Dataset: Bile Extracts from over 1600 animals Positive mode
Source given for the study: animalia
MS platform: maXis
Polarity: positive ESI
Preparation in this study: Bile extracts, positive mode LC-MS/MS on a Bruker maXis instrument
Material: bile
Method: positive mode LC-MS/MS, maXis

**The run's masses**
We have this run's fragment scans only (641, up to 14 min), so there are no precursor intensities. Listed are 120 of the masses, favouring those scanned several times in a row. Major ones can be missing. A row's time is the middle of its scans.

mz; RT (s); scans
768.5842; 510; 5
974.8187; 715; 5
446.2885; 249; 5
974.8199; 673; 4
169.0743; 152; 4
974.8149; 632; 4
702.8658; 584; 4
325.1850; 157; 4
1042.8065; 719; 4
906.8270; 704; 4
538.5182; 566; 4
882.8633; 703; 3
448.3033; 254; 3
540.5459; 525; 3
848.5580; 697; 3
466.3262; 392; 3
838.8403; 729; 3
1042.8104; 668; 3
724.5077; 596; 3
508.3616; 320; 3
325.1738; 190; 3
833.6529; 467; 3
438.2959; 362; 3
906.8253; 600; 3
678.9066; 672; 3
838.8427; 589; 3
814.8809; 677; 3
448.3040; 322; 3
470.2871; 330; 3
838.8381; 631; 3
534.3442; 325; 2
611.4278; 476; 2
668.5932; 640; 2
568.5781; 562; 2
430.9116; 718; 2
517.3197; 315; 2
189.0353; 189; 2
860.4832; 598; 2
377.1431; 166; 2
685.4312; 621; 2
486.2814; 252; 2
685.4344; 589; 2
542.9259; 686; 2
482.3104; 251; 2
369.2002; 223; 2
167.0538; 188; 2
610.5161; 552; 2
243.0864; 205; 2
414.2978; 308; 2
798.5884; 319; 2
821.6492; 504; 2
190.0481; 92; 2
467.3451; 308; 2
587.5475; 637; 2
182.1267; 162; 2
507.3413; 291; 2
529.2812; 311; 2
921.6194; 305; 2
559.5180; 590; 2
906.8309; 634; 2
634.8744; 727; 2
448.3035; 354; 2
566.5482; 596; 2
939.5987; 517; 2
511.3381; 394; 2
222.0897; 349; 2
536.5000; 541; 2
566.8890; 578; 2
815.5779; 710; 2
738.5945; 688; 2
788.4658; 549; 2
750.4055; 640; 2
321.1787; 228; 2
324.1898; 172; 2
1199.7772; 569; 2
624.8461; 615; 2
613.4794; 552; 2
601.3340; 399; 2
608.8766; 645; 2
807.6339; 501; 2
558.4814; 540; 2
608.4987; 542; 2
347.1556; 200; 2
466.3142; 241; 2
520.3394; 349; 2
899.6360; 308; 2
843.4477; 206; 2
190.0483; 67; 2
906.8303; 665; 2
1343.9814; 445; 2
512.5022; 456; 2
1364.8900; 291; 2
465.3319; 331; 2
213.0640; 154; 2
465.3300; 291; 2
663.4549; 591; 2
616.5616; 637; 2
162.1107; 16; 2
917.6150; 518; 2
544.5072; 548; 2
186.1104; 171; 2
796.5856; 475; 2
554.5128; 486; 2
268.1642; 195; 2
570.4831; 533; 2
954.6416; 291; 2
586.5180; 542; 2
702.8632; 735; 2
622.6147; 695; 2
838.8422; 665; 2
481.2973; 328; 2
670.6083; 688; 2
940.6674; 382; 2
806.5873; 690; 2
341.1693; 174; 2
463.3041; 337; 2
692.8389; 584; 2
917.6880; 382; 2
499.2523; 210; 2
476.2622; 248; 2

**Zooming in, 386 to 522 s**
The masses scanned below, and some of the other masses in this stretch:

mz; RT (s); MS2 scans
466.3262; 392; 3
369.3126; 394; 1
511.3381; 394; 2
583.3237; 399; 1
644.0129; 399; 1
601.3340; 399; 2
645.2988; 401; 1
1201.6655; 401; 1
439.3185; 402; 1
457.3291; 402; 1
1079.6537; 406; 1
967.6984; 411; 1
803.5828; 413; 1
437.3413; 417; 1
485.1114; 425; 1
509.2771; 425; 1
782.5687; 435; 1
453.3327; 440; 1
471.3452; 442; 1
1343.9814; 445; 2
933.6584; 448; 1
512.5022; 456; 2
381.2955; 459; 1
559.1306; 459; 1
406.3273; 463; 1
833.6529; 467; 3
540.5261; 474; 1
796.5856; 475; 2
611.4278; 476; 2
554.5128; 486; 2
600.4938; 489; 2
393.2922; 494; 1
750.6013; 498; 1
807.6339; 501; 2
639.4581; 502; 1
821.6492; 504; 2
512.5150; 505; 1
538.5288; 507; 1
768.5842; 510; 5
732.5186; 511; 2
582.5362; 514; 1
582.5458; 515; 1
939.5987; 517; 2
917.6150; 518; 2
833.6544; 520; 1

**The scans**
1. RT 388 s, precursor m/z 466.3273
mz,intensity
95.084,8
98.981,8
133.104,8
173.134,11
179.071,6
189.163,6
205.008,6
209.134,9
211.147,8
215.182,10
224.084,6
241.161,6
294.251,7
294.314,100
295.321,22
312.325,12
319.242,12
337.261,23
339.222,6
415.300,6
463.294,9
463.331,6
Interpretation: Ion formula probably C23H49NO6P+. Confidence 0.88. Likely class: Glycerophospholipids.
Peak assignments: 95.084: C7H11+; 189.163: C14H21+; 211.147: C16H19+; 294.314: C20H40N+; 312.325: C20H42NO+

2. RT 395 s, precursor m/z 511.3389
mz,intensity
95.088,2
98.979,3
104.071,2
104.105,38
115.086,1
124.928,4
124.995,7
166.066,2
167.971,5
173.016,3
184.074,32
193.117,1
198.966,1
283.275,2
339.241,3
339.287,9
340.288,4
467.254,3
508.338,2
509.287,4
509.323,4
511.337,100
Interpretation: By mass alone: 104.105 C5H14NO+, 104.071 C4H10NO2+. Often a marker: 104.105 (choline); isomers are possible.

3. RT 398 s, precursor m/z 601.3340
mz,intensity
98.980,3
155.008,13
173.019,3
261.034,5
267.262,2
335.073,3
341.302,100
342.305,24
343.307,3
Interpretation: Likely the lipid LPI 18:0 (C27H53O12P, [M+H]+). Confidence 0.78.
Peak assignments: 155.008: C3H8O5P+; 261.034: C6H14O9P+; 341.302: C21H41O3+

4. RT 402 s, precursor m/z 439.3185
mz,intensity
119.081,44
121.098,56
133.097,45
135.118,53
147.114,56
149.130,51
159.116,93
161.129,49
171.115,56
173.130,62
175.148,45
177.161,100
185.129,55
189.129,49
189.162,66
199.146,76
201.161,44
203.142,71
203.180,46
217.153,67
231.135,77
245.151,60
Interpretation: Ion formula C29H43O3+; adduct and structure open. Confidence 1.00.
Peak assignments: 159.116: C12H15+; 171.115: C13H15+; 173.130: C13H17+; 175.148: C13H19+; 177.161: C13H21+; 185.129: C14H17+; 189.162: C14H21+; 199.146: C15H19+; 201.161: C15H21+; 203.142: C14H19O+; 231.135: C15H19O2+; 245.151: C16H21O2+

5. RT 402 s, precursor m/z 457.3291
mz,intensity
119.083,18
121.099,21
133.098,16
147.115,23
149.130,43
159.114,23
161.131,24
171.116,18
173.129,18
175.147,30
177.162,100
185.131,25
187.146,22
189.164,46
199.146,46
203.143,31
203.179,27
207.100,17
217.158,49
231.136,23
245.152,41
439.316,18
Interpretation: Ion C29H45O4+, likely [M+H]+ of C29H44O4; structure open. Confidence 0.81.
Peak assignments: 119.083: C9H11+; 121.099: C9H13+; 147.115: C11H15+; 149.130: C11H17+; 159.114: C12H15+; 161.131: C12H17+; 171.116: C13H15+; 173.129: C13H17+; 175.147: C13H19+; 177.162: C13H21+; 185.131: C14H17+; 187.146: C14H19+; 189.164: C14H21+; 199.146: C15H19+; 203.143: C14H19O+; 203.179: C15H23+; 207.100: C12H15O3+; 217.158: C15H21O+; 231.136: C15H19O2+; 245.152: C16H21O2+; 439.316: C29H43O3+ loss of H2O

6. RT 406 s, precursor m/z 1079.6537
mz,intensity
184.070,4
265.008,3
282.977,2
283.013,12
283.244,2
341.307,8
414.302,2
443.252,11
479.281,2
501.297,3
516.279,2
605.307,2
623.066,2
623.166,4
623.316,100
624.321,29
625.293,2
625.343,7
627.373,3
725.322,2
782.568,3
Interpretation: Ion formula probably C50H101N2O18P2+. Another ion of the same compound would help confirm this.

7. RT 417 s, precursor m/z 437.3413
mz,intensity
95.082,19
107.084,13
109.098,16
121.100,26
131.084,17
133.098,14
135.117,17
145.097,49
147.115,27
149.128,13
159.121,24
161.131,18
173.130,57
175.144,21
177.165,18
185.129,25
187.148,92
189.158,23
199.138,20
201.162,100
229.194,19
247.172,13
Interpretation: Ion formula C30H45O2+; adduct and structure open. Confidence 0.93.
Peak assignments: 107.084: C8H11+; 121.100: C9H13+; 131.084: C10H11+; 135.117: C10H15+; 147.115: C11H15+; 161.131: C12H17+; 173.130: C13H17+; 187.148: C14H19+; 201.162: C15H21+; 229.194: C17H25+

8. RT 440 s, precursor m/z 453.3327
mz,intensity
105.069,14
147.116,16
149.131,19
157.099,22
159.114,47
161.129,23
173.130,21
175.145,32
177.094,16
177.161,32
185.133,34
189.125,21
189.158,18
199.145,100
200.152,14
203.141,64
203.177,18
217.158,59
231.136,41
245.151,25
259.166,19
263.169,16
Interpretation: Ion formula C30H45O3+; adduct and structure open. Confidence 0.98.
Peak assignments: 105.069: C8H9+; 147.116: C11H15+; 149.131: C11H17+; 157.099: C12H13+; 159.114: C12H15+; 173.130: C13H17+; 177.161: C13H21+; 189.125: C13H17O+; 199.145: C15H19+; 203.141: C14H19O+; 203.177: C15H23+; 217.158: C15H21O+; 231.136: C15H19O2+; 245.151: C16H21O2+; 259.166: C17H23O2+

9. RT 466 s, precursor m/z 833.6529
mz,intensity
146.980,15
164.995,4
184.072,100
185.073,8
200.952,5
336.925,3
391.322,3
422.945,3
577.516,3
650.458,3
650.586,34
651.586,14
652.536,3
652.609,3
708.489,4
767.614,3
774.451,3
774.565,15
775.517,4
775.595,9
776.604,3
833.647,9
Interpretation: Ion formula C47H91N2NaO6P+; adduct and structure open. Confidence 0.98. Likely class: Sphingolipids.
Peak assignments: 200.952: C4H3NaO6P+; 774.565: C44H82NNaO6P+ loss of C3H9N; 833.647: C47H91N2NaO6P+ (precursor)

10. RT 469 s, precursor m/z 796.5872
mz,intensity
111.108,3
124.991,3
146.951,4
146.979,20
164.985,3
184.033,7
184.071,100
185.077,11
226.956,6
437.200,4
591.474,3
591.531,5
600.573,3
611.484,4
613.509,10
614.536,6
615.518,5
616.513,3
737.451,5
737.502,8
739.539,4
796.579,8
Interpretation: Ion C45H83NO8P+, likely [M+H]+ of C45H82NO8P; structure open. Confidence 0.76.
Peak assignments: 184.071: C5H15NO4P+; 591.531: C38H71O4+; 737.502: C42H74O8P+ loss of C3H9N; 796.579: C45H83NO8P+ (precursor)

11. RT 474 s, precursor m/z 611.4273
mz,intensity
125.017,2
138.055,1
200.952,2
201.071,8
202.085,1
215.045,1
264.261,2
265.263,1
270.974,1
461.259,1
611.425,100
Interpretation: Ion formula probably C36H60NaO6+. This scan alone may not settle the call. Confidence 0.80.
Peak assignments: 201.071: C7H14NaO5+; 611.425: C36H60NaO6+ (precursor)

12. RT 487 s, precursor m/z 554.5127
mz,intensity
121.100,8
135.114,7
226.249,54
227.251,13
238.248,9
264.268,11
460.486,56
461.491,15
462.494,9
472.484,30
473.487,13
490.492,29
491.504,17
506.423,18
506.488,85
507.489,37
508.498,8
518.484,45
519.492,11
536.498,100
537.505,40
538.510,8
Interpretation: Ion C34H68NO4+, likely [M+H]+ of C34H67NO4; structure open. Confidence 0.98.
Peak assignments: 121.100: C9H13+; 226.249: C15H32N+; 264.268: C18H34N+; 460.486: C32H62N+ loss of C2H6O4; 472.484: C33H62N+; 490.492: C33H64NO+ loss of CH2O2 + H2O; 506.488: C33H64NO2+ loss of CH4O2; 518.484: C34H64NO2+ loss of 2 H2O; 536.498: C34H66NO3+ loss of H2O

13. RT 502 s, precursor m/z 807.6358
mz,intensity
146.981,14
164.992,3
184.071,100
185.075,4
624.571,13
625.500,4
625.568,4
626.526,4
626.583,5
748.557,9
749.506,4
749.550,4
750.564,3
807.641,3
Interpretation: Ion formula probably C45H89N2NaO6P+. Confidence 0.65.
Peak assignments: 146.981: C2H5NaO4P+; 748.557: C42H80NNaO6P+ loss of C3H9N; 749.550: C41H79N2NaO6P+ loss of C4H10

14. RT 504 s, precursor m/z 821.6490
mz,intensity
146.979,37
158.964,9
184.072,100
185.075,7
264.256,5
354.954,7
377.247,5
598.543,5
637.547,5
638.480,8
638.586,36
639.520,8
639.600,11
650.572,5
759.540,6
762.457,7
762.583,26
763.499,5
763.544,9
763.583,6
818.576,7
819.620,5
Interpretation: Ion formula probably C48H90N2O6P+. Confidence 0.59.
Peak assignments: 184.072: C5H15NO4P+; 377.247: C26H33O2+; 638.480: C37H69NO5P+

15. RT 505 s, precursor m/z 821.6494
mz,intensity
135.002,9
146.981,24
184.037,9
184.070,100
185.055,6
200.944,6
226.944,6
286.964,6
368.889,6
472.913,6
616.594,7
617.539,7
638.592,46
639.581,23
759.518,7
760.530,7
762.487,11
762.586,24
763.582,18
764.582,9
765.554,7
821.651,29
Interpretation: Ion formula probably C48H90N2O6P+. Confidence 0.56.
Peak assignments: 184.070: C5H15NO4P+; 821.651: C48H90N2O6P+ (precursor)

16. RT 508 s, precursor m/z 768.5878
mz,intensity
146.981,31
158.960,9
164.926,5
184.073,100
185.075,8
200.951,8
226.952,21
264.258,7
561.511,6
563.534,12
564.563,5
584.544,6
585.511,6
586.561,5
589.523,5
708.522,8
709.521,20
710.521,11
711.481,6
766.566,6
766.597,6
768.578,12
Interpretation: Ion formula probably C44H83NO7P+. Confidence 0.59.
Peak assignments: 563.534: C37H71O3+; 708.522: C41H75NO6P+ loss of C3H8O; 768.578: C44H83NO7P+ (precursor)

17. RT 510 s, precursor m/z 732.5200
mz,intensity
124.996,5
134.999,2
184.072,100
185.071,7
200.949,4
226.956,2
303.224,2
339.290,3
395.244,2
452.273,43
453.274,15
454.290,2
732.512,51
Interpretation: Ion formula probably C39H75NO9P+. This scan alone may not settle the call. Confidence 0.63.
Peak assignments: 184.072: C5H15NO4P+; 452.273: C21H43NO7P+; 732.512: C39H75NO9P+ (precursor)

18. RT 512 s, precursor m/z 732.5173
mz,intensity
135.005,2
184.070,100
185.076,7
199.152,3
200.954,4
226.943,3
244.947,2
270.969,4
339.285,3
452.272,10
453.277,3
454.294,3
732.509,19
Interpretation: Ion formula probably C39H75NO9P+. This scan alone may not settle the call. Confidence 0.70.
Peak assignments: 184.070: C5H15NO4P+; 452.272: C21H43NO7P+; 732.509: C39H75NO9P+ (precursor)

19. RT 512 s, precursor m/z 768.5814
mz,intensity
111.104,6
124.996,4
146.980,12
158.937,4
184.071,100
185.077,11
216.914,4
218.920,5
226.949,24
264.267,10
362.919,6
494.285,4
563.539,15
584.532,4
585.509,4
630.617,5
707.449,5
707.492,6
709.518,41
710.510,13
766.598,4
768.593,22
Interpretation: Ion formula probably C42H84NNaO7P+. This scan alone may not settle the call. Confidence 0.71.
Peak assignments: 146.980: C2H5NaO4P+; 185.077: C7H14NaO4+; 264.267: C18H34N+; 563.539: C37H71O3+; 710.510: C38H74NNaO7P+ loss of C4H10

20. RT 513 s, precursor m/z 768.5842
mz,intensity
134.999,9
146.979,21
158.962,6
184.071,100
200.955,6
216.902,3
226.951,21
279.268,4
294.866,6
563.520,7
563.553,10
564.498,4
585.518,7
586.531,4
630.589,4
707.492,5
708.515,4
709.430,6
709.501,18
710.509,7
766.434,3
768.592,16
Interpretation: Ion formula probably C44H83NO7P+. Confidence 0.61.
Peak assignments: 184.071: C5H15NO4P+; 563.553: C41H71+; 585.518: C39H69O3+; 710.509: C40H73NO7P+ loss of C4H10; 768.592: C44H83NO7P+ (precursor)

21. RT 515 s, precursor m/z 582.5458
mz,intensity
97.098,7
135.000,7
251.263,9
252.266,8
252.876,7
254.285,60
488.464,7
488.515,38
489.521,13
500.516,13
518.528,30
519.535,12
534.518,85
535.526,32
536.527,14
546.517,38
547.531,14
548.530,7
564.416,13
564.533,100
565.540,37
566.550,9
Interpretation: Ion C36H72NO4+, likely [M+H]+ of C36H71NO4; structure open. Confidence 0.96.
Peak assignments: 252.266: C17H34N+; 488.464: C29H62NO4+ loss of C7H10; 488.515: C34H66N+ loss of C2H6O4; 500.516: C35H66N+; 518.528: C35H68NO+ loss of CH2O2 + H2O; 534.518: C35H68NO2+ loss of CH4O2; 546.517: C36H68NO2+ loss of 2 H2O; 564.533: C36H70NO3+ loss of H2O

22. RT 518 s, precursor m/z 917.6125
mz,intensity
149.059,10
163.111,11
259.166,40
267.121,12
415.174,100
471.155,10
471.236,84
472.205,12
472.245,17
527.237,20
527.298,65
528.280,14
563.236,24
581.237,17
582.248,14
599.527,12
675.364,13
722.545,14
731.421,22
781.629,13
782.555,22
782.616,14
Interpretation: [M+H]+ of C56H84O10; best candidate, uncertain: CC(C)(C)c1cc(CCC(=O)OCC(CO)(COC(=O)CCc2cc(C(C)(C)C)c(O)c(C(C)(C)C)c2)COC(=O)CCc2cc(C(C)(C)C)c(O)c(C(C)(C)C)c2)cc(C(C)(C)C)c1O. This scan alone may not settle the call. Confidence 0.68.
Chance of each structure for C56H84O10 [M+H]+: CC(C)(C)c1cc(CCC(=O)OCC(CO)(COC(=O)CCc2cc(C(C)(C)C)c(O)c(C(C)(C)C)c2)COC(=O)CCc2cc(C(C)(C)C)c(O)c(C(C)(C)C)c2)cc(C(C)(C)C)c1O (68%); none of these (32%)
Peak assignments: 149.059: C9H9O2+; 163.111: C11H15O+; 259.166: C17H23O2+; 267.121: C14H19O5+; 415.174: C23H27O7+; 471.155: C32H23O4+; 471.236: C27H35O7+; 527.298: C31H43O7+; 581.237: C32H37O10+

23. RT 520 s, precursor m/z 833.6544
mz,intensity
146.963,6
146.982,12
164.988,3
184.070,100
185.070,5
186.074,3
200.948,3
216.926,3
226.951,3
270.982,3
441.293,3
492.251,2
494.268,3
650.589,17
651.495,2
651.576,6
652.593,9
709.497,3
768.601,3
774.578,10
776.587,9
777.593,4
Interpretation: Ion formula C47H91N2NaO6P+; adduct and structure open. Confidence 0.97.
Peak assignments: 774.578: C44H82NNaO6P+ loss of C3H9N; 776.587: C44H84NNaO6P+ loss of C3H7N

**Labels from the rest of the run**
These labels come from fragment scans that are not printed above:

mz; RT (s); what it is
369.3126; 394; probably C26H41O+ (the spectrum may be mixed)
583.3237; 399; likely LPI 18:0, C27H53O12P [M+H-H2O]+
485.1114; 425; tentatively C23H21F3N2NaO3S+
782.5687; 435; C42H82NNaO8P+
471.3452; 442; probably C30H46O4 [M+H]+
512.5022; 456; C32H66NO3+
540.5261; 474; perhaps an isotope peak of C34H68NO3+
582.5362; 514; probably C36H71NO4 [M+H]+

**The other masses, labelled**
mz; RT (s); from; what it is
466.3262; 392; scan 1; tentatively C23H49NO6P+
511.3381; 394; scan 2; unknown
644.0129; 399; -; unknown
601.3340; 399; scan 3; likely LPI 18:0, C27H53O12P [M+H]+
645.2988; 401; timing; probably [M+2Na-H]+ of the molecule that gives 601.3340 (likely LPI 18:0)
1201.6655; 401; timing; probably [2M+H]+ of the molecule that gives 601.3340 (likely LPI 18:0)
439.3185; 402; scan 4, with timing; probably [M+H-H2O]+ of the molecule that gives 457.3291 (C29H44O4)
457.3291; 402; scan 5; probably C29H44O4 [M+H]+
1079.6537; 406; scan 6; tentatively C50H101N2O18P2+
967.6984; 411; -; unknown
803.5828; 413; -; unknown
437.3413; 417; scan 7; C30H45O2+
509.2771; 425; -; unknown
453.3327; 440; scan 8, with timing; probably [M+H-H2O]+ of the molecule that gives 471.3452 (C30H46O4)
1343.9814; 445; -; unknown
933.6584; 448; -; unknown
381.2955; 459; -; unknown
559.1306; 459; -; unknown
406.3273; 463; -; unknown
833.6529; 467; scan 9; C47H91N2NaO6P+
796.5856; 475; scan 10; probably C45H82NO8P [M+H]+
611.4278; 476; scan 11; tentatively C36H60NaO6+
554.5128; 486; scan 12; probably C34H67NO4 [M+H]+
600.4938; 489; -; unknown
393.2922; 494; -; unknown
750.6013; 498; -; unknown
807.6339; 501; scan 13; tentatively C45H89N2NaO6P+
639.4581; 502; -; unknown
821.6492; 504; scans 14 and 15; tentatively C48H90N2O6P+
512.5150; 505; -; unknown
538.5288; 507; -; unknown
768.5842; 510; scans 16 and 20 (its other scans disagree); tentatively C44H83NO7P+
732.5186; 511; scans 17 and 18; tentatively C39H75NO9P+
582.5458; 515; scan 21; probably C36H71NO4 [M+H]+
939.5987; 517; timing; probably [M+Na]+ of the molecule that gives 917.6150 (C56H84O10), usually a lab contaminant
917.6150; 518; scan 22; tentatively CC(C)(C)c1cc(CCC(=O)OCC(CO)(COC(=O)CCc2cc(C(C)(C)C)c(O)c(C(C)(C)C)c2)COC(=O)CCc2cc(C(C)(C)C)c(O)c(C(C)(C)C)c2)cc(C(C)(C)C)c1O, C56H84O10 [M+H]+, usually a lab contaminant
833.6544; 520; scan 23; C47H91N2NaO6P+

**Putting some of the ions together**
- At 399 s, 3 masses probably come from one molecule, likely LPI 18:0 (C27H53O12P): 601.3340 [M+H]+, 645.2988 [M+2Na-H]+ and 1201.6655 [2M+H]+.
- At 402 s, 2 masses probably come from one molecule, C29H44O4: 457.3291 [M+H]+ and 439.3185 [M+H-H2O]+.
- At 442 s, 2 masses probably come from one molecule, C30H46O4: 471.3452 [M+H]+ and 453.3327 [M+H-H2O]+.
- At 518 s, 2 masses probably come from one molecule, tentatively CC(C)(C)c1cc(CCC(=O)OCC(CO)(COC(=O)CCc2cc(C(C)(C)C)c(O)c(C(C)(C)C)c2)COC(=O)CCc2cc(C(C)(C)C)c(O)c(C(C)(C)C)c2)cc(C(C)(C)C)c1O (C56H84O10), usually a lab contaminant: 917.6150 [M+H]+ and 939.5987 [M+Na]+.